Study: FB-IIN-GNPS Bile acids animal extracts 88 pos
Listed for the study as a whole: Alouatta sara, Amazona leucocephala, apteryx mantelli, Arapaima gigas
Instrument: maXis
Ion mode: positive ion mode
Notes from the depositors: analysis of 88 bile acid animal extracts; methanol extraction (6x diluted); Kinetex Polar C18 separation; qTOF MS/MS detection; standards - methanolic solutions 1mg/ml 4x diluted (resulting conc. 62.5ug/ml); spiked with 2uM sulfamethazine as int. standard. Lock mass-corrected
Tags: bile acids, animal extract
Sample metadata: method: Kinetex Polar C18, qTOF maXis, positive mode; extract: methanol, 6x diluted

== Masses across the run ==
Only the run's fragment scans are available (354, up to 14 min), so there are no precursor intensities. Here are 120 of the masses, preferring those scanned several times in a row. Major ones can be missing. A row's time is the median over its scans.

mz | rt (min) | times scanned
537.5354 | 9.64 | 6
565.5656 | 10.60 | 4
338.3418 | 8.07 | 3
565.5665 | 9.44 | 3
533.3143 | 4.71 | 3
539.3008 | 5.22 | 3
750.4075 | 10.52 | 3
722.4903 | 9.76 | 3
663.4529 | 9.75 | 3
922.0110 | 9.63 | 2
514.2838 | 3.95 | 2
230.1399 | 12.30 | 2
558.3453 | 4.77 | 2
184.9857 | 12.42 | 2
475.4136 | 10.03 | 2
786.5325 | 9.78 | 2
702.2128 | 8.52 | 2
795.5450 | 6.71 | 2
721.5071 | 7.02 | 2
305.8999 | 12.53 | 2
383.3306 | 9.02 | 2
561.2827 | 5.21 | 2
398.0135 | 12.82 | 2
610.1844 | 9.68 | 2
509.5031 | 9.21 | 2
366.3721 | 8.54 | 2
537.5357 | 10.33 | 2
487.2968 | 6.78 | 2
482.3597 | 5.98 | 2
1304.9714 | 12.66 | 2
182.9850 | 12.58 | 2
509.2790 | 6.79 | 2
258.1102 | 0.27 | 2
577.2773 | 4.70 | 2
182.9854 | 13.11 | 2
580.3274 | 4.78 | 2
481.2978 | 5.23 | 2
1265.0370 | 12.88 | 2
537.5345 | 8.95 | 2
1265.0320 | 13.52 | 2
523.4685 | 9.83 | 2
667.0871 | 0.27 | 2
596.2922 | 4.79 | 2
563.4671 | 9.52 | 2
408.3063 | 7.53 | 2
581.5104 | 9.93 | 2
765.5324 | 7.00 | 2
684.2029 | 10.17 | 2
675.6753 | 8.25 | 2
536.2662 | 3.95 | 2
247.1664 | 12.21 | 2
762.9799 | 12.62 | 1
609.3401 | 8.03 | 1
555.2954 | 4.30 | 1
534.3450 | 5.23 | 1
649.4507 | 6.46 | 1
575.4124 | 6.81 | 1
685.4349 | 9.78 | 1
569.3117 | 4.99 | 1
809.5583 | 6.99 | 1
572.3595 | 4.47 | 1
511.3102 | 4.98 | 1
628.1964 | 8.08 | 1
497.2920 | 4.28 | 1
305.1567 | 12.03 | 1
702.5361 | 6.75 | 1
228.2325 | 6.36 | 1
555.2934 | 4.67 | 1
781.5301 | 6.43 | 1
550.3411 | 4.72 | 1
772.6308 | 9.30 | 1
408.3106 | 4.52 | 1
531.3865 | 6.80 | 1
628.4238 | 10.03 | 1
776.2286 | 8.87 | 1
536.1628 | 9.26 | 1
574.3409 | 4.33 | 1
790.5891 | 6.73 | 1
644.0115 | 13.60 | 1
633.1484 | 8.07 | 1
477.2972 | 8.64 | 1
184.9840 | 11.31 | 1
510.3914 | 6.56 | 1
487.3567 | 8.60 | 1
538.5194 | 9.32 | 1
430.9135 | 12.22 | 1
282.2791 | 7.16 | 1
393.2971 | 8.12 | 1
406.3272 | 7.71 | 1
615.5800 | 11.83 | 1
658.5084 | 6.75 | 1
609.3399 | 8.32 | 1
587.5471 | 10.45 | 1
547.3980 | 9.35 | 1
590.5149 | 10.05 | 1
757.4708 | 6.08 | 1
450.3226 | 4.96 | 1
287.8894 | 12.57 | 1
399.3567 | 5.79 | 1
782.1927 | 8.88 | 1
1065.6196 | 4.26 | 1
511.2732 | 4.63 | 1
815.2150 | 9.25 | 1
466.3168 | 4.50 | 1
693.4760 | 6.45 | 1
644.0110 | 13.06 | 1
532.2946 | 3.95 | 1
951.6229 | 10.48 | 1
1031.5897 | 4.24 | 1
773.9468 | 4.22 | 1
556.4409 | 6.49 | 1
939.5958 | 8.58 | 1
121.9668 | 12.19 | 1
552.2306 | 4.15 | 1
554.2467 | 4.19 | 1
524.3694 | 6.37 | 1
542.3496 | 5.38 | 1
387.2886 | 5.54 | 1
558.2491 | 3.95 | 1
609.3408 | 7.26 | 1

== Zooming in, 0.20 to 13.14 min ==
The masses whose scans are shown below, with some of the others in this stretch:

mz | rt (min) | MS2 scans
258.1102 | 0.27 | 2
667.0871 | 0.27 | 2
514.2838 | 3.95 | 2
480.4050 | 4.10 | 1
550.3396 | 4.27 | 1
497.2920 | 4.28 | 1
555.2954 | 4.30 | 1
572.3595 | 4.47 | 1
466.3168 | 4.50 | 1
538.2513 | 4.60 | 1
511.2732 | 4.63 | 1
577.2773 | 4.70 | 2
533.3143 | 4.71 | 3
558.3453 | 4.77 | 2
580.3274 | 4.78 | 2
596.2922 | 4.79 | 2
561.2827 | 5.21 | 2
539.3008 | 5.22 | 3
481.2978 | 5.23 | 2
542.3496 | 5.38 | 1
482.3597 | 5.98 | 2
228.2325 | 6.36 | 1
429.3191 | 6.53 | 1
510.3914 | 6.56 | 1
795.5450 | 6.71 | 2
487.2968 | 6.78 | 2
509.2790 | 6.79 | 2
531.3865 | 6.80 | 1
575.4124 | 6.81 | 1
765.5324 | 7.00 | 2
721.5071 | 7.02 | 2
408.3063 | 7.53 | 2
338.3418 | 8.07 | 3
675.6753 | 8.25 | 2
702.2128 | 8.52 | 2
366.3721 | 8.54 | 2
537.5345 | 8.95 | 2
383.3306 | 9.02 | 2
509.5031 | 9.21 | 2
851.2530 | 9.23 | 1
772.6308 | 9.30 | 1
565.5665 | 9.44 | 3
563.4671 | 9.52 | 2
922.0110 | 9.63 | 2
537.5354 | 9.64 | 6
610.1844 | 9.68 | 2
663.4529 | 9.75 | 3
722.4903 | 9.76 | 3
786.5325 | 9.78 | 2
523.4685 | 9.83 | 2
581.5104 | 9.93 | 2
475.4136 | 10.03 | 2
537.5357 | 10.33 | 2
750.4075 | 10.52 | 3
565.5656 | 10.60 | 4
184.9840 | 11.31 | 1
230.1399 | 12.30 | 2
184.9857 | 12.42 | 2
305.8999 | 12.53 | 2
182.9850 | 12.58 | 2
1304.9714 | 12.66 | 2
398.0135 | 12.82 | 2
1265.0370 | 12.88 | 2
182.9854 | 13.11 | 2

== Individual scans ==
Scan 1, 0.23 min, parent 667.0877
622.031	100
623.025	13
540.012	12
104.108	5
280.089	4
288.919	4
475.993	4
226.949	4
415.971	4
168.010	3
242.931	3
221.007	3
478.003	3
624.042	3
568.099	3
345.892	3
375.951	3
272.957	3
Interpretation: Losses from the precursor: C2H7N to 622.031. Low-mass fragments fit 104.108 C5H14NO+. No confident formula. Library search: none.

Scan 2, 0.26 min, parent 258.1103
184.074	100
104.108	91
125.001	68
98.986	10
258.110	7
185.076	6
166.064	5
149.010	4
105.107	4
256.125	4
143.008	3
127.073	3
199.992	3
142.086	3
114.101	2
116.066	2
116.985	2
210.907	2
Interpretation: Tentative composition C8H21NO6P+. The call may need more than this one scan.
Fragment ions:
- m/z 258.110 C8H21NO6P+ precursor
- m/z 184.074 C5H15NO4P+
- m/z 125.001 C2H6O4P+
- m/z 104.108 C5H14NO+

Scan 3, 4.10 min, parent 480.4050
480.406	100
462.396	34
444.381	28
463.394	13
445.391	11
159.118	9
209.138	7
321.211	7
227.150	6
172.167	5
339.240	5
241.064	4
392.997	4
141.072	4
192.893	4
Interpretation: Tentative composition C29H54NO4+.

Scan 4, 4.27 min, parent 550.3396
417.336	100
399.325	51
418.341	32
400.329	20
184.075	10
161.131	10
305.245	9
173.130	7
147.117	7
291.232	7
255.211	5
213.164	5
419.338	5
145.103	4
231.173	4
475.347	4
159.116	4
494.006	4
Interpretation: Ion formula C27H52NO8S+; adduct and structure open.

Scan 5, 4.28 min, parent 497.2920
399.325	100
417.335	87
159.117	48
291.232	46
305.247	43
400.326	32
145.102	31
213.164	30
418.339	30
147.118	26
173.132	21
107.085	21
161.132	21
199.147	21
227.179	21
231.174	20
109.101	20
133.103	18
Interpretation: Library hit: CARP toxin; C27H48O8S; [M+H-2H2O]+; CC(CCCC(CO)COS(=O)(=O)O)C1CCC2C3C(O)CC4CC(O)CCC4(C)C3CC(O)C12C. Compound class: Lipids and lipid-like molecules / Steroids and steroid derivatives.
Fragment ions:
- m/z 417.335 C27H45O3+
- m/z 399.325 C27H43O2+
- m/z 305.247 C20H33O2+
- m/z 291.232 C19H31O2+
- m/z 231.174 C16H23O+
- m/z 227.179 C17H23+
- m/z 213.164 C16H21+
- m/z 173.132 C13H17+
- m/z 161.132 C12H17+
- m/z 159.117 C12H15+
- m/z 147.118 C11H15+
- m/z 145.102 C11H13+
- m/z 109.101 C8H13+
- m/z 107.085 C8H11+

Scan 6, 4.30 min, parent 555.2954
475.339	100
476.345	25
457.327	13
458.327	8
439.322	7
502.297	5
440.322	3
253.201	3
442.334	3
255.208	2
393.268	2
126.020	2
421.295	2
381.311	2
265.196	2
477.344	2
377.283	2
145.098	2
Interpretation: Ion C27H48NaO8S+, likely [M+Na]+ of C27H48O8S; structure open. Class: Steroids and steroid derivatives.
Fragment ions:
- m/z 475.339 C27H48NaO5+
- m/z 457.327 C27H46NaO4+

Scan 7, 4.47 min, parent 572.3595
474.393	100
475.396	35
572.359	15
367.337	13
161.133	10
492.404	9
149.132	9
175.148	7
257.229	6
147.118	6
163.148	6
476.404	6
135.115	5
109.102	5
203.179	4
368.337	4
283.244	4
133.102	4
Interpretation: Low-mass fragments fit 163.148 C12H19+, 161.133 C12H17+, 149.132 C11H17+. No confident formula. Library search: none.

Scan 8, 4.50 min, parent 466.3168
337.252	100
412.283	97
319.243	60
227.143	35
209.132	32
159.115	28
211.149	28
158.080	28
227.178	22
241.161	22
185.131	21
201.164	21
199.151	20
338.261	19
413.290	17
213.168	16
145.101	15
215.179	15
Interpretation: Level 3: C26H43NO6 | [M+H]+ | glycocholic acid or isomer | CC(CCC(=O)NCC(=O)O)C1CCC2C3C(O)CC4CC(O)CCC4(C)C3CC(O)C12C. Class: Steroids and steroid derivatives.
Fragment ions:
- m/z 413.290 C23H41O6+
- m/z 337.252 C24H33O+
- m/z 319.243 C24H31+
- m/z 227.143 C16H19O+
- m/z 211.149 C16H19+
- m/z 209.132 C16H17+
- m/z 201.164 C15H21+
- m/z 158.080 C7H12NO3+
- m/z 145.101 C11H13+

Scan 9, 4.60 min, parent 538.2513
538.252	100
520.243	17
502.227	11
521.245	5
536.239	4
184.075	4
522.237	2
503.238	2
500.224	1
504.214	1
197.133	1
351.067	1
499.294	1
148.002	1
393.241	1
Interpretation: Formula only (level 4): C28H30F3N7O, [M+H]+.
Fragment ions:
- m/z 538.252 C28H31F3N7O+ precursor
- m/z 522.237 C28H29F3N6O+•
- m/z 520.243 C28H29F3N7+
- m/z 504.214 C27H25F3N7+
- m/z 503.238 C28H29F2N6O+
- m/z 502.227 C28H28F2N6O+•

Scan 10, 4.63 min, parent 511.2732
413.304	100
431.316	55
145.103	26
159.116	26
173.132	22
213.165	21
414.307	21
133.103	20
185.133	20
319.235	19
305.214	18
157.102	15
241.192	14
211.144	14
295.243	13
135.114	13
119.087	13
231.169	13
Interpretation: Ion formula C27H43O7S+; adduct and structure open.
Fragment ions:
- m/z 431.316 C27H43O4+
- m/z 413.304 C27H41O3+
- m/z 305.214 C16H33O3S+
- m/z 295.243 C22H31+
- m/z 185.133 C14H17+
- m/z 173.132 C13H17+
- m/z 157.102 C12H13+

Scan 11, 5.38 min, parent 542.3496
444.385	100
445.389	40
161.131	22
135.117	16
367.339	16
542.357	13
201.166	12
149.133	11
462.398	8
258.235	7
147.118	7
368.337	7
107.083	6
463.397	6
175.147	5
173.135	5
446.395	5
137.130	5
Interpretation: Tentative composition C29H52NO6S+.
Fragment ions:
- m/z 542.357 C29H52NO6S+ precursor
- m/z 444.385 C29H50NO2+
- m/z 367.339 C24H47S+
- m/z 201.166 C12H25S+
- m/z 149.133 C11H17+
- m/z 135.117 C10H15+

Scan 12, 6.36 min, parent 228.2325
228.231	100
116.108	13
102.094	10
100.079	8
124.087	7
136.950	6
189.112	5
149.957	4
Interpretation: Ion C14H30NO+, likely [M+H]+ of C14H29NO; structure open.

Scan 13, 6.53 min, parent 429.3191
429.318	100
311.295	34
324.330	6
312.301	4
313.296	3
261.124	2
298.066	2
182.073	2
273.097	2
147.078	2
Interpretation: Ranked ion formulas (unconfirmed): C24H45O6+, score 0.08. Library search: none.

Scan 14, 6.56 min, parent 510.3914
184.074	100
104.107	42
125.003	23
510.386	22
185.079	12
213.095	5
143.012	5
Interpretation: Probably LPC O-18:0, C26H56NO6P, as [M+H]+.
Fragment ions:
- m/z 510.386 C26H57NO6P+ precursor
- m/z 184.074 C5H15NO4P+
- m/z 104.107 C5H14NO+

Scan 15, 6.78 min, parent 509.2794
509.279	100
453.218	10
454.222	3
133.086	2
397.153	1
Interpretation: Ion C29H43NaO4P+, likely [M+Na]+ of C29H43O4P; structure open. Class: Organic phosphoric acids and derivatives. This ion alone may not settle the call.
Fragment ions:
- m/z 509.279 C29H43NaO4P+ precursor
- m/z 453.218 C25H35NaO4P+
- m/z 397.153 C21H27NaO4P+

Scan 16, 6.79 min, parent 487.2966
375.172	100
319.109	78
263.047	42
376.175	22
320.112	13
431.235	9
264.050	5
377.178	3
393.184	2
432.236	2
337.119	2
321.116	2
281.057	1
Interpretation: Appears at about the same time as scan 15, and together they fit one molecule, C29H43O4P, as [M+Na]+ there and [M+H]+ here. Tentatively CC(C)(C)c1cc2c(c(C(C)(C)C)c1)OP(=O)(O)Oc1c(cc(C(C)(C)C)cc1C(C)(C)C)C2 (C29H43O4P, [M+H]+). Class: Organic phosphoric acids and derivatives.
Fragment ions:
- m/z 431.235 C25H36O4P+
- m/z 375.172 C21H28O4P+
- m/z 319.109 C17H20O4P+
- m/z 263.047 C13H12O4P+
Structure candidates for C29H43O4P [M+H]+, most likely first:
- 0.53 CC(C)(C)c1cc2c(c(C(C)(C)C)c1)OP(=O)(O)Oc1c(cc(C(C)(C)C)cc1C(C)(C)C)C2
- 0.04 CC(C)(C)c1ccc2c(C(C)(C)C)c1Cc1c(C(C)(C)C)ccc(c1C(C)(C)C)OP(=O)(O)O2
- 0.04 COP1(=O)Oc2c(cc(C(C)(C)C)cc2C(C)(C)C)-c2cc(C(C)(C)C)cc(C(C)(C)C)c2O1
- 0.04 CC(C)(C)c1cc2c(c(C(C)(C)C)c1)Cc1c(cc(C(C)(C)C)cc1C(C)(C)C)OP(=O)(O)O2
- 0.35 not listed

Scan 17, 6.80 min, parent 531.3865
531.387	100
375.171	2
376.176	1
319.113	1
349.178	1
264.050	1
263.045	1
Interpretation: Tentative composition C27H56NaO8+. This ion alone may not settle the call.

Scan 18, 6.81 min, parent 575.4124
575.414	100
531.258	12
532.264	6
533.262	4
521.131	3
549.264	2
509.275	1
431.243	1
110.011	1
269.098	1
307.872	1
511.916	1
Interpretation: Tentative composition C29H60NaO9+. This ion alone may not settle the call.

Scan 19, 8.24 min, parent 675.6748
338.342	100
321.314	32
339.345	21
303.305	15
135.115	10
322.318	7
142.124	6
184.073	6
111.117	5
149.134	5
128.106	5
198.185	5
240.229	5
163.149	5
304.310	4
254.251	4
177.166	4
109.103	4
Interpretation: A weak lead: FA 22:1 amide, C22H43NO, [2M+H]+. This ion alone may not settle the call.
Fragment ions:
- m/z 338.342 C22H44NO+
- m/z 321.314 C22H41O+
- m/z 303.305 C22H39+
- m/z 198.185 C12H24NO+
- m/z 111.117 C8H15+

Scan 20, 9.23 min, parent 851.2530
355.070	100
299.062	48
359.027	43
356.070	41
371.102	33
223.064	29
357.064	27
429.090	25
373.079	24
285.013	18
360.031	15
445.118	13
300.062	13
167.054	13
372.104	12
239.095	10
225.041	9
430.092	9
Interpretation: Likely siloxane background ion.

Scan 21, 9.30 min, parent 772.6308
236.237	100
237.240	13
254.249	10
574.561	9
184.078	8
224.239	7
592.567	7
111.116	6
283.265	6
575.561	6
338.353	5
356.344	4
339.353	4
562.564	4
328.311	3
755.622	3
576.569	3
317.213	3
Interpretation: A weak lead: HexCer 38:1;O3, C44H85NO9, [M+H]+.
Fragment ions:
- m/z 592.567 C38H74NO3+
- m/z 254.249 C16H32NO+
- m/z 236.237 C16H30N+
- m/z 111.116 C8H15+

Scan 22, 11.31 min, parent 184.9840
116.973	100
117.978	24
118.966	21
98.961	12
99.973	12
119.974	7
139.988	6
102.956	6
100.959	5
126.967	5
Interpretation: Likely inorganic or metal-containing ion.

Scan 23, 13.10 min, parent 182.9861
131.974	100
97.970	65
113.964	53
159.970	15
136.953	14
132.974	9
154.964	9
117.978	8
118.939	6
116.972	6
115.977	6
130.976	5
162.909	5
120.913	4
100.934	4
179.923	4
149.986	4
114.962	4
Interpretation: Likely inorganic or metal-containing ion.

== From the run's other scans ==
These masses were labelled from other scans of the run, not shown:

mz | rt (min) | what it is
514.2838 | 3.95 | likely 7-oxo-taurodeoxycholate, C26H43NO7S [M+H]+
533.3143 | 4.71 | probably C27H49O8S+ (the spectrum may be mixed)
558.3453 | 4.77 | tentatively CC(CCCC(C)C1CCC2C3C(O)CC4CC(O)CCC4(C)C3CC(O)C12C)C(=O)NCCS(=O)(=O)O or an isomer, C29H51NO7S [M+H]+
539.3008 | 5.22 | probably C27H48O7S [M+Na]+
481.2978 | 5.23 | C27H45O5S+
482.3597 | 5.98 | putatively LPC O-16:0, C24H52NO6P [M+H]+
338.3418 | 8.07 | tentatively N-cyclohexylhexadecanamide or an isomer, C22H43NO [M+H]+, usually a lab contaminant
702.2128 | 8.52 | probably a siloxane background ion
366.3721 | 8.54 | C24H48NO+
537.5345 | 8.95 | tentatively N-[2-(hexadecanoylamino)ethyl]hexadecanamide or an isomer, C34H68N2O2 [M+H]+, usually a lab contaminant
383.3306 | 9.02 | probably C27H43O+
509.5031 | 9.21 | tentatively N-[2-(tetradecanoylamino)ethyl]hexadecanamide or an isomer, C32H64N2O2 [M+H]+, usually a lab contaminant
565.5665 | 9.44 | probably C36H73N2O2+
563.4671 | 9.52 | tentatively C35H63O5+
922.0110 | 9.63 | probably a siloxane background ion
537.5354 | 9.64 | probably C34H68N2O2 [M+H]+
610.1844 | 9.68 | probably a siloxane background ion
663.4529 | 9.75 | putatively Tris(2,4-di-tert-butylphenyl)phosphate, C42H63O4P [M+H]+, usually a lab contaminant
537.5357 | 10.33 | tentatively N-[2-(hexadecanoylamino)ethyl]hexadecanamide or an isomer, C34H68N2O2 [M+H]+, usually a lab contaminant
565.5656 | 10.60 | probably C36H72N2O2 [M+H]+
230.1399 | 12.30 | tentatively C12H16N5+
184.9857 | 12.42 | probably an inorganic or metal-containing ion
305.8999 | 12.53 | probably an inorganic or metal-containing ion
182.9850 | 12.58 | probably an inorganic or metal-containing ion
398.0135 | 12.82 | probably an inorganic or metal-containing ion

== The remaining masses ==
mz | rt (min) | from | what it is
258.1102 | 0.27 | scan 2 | tentatively C8H21NO6P+
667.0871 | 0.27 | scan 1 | unknown
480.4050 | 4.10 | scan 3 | tentatively C29H54NO4+
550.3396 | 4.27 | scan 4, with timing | probably [M+NH4]+ of the molecule that gives 497.2920 (putatively CARP toxin)
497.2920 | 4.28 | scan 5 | putatively CARP toxin, C27H48O8S [M+H-2H2O]+
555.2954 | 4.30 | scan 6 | probably C27H48O8S [M+Na]+
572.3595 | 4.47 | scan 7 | unknown
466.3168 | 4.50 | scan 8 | tentatively glycocholic acid or an isomer, C26H43NO6 [M+H]+
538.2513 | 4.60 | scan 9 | probably C28H30F3N7O [M+H]+
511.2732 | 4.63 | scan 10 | C27H43O7S+
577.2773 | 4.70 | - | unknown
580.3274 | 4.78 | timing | probably [M+Na]+ of the molecule that gives 558.3453 (C29H51NO7S)
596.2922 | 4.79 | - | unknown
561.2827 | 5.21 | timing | probably [M+2Na-H]+ of the molecule that gives 539.3008 (C27H48O7S)
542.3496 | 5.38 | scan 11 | tentatively C29H52NO6S+
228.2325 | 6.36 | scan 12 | probably C14H29NO [M+H]+
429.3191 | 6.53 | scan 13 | unknown
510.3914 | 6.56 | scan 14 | likely LPC O-18:0, C26H56NO6P [M+H]+
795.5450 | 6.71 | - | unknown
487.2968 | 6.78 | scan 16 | tentatively CC(C)(C)c1cc2c(c(C(C)(C)C)c1)OP(=O)(O)Oc1c(cc(C(C)(C)C)cc1C(C)(C)C)C2, C29H43O4P [M+H]+, usually a lab contaminant
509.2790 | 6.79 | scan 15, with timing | probably [M+Na]+ of the molecule that gives 487.2968 (C29H43O4P), usually a lab contaminant
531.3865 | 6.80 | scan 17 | tentatively C27H56NaO8+
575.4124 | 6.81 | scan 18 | tentatively C29H60NaO9+
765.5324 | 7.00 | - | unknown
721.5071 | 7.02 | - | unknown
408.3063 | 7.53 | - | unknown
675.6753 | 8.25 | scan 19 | tentatively FA 22:1 amide, C22H43NO [2M+H]+, usually a lab contaminant
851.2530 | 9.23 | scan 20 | probably a siloxane background ion
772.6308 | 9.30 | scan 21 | tentatively HexCer 38:1;O3, C44H85NO9 [M+H]+
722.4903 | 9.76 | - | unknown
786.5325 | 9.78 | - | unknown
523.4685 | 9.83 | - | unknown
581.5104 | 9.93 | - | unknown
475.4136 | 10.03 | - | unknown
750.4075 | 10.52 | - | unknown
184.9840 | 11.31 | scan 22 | probably an inorganic or metal-containing ion
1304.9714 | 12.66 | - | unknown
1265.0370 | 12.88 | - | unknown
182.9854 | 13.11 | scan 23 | probably an inorganic or metal-containing ion

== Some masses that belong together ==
- At 4.28 min, 2 masses probably come from one molecule, putatively CARP toxin (C27H48O8S): 497.2920 [M+H-2H2O]+ and 550.3396 [M+NH4]+.
- At 4.77 min, 2 masses probably come from one molecule, tentatively CC(CCCC(C)C1CCC2C3C(O)CC4CC(O)CCC4(C)C3CC(O)C12C)C(=O)NCCS(=O)(=O)O or an isomer (C29H51NO7S): 558.3453 [M+H]+ and 580.3274 [M+Na]+.
- At 5.22 min, 2 masses probably come from one molecule, C27H48O7S: 539.3008 [M+Na]+ and 561.2827 [M+2Na-H]+.
- At 6.78 min, 2 masses probably come from one molecule, tentatively CC(C)(C)c1cc2c(c(C(C)(C)C)c1)OP(=O)(O)Oc1c(cc(C(C)(C)C)cc1C(C)(C)C)C2 (C29H43O4P), usually a lab contaminant: 487.2968 [M+H]+ and 509.2790 [M+Na]+.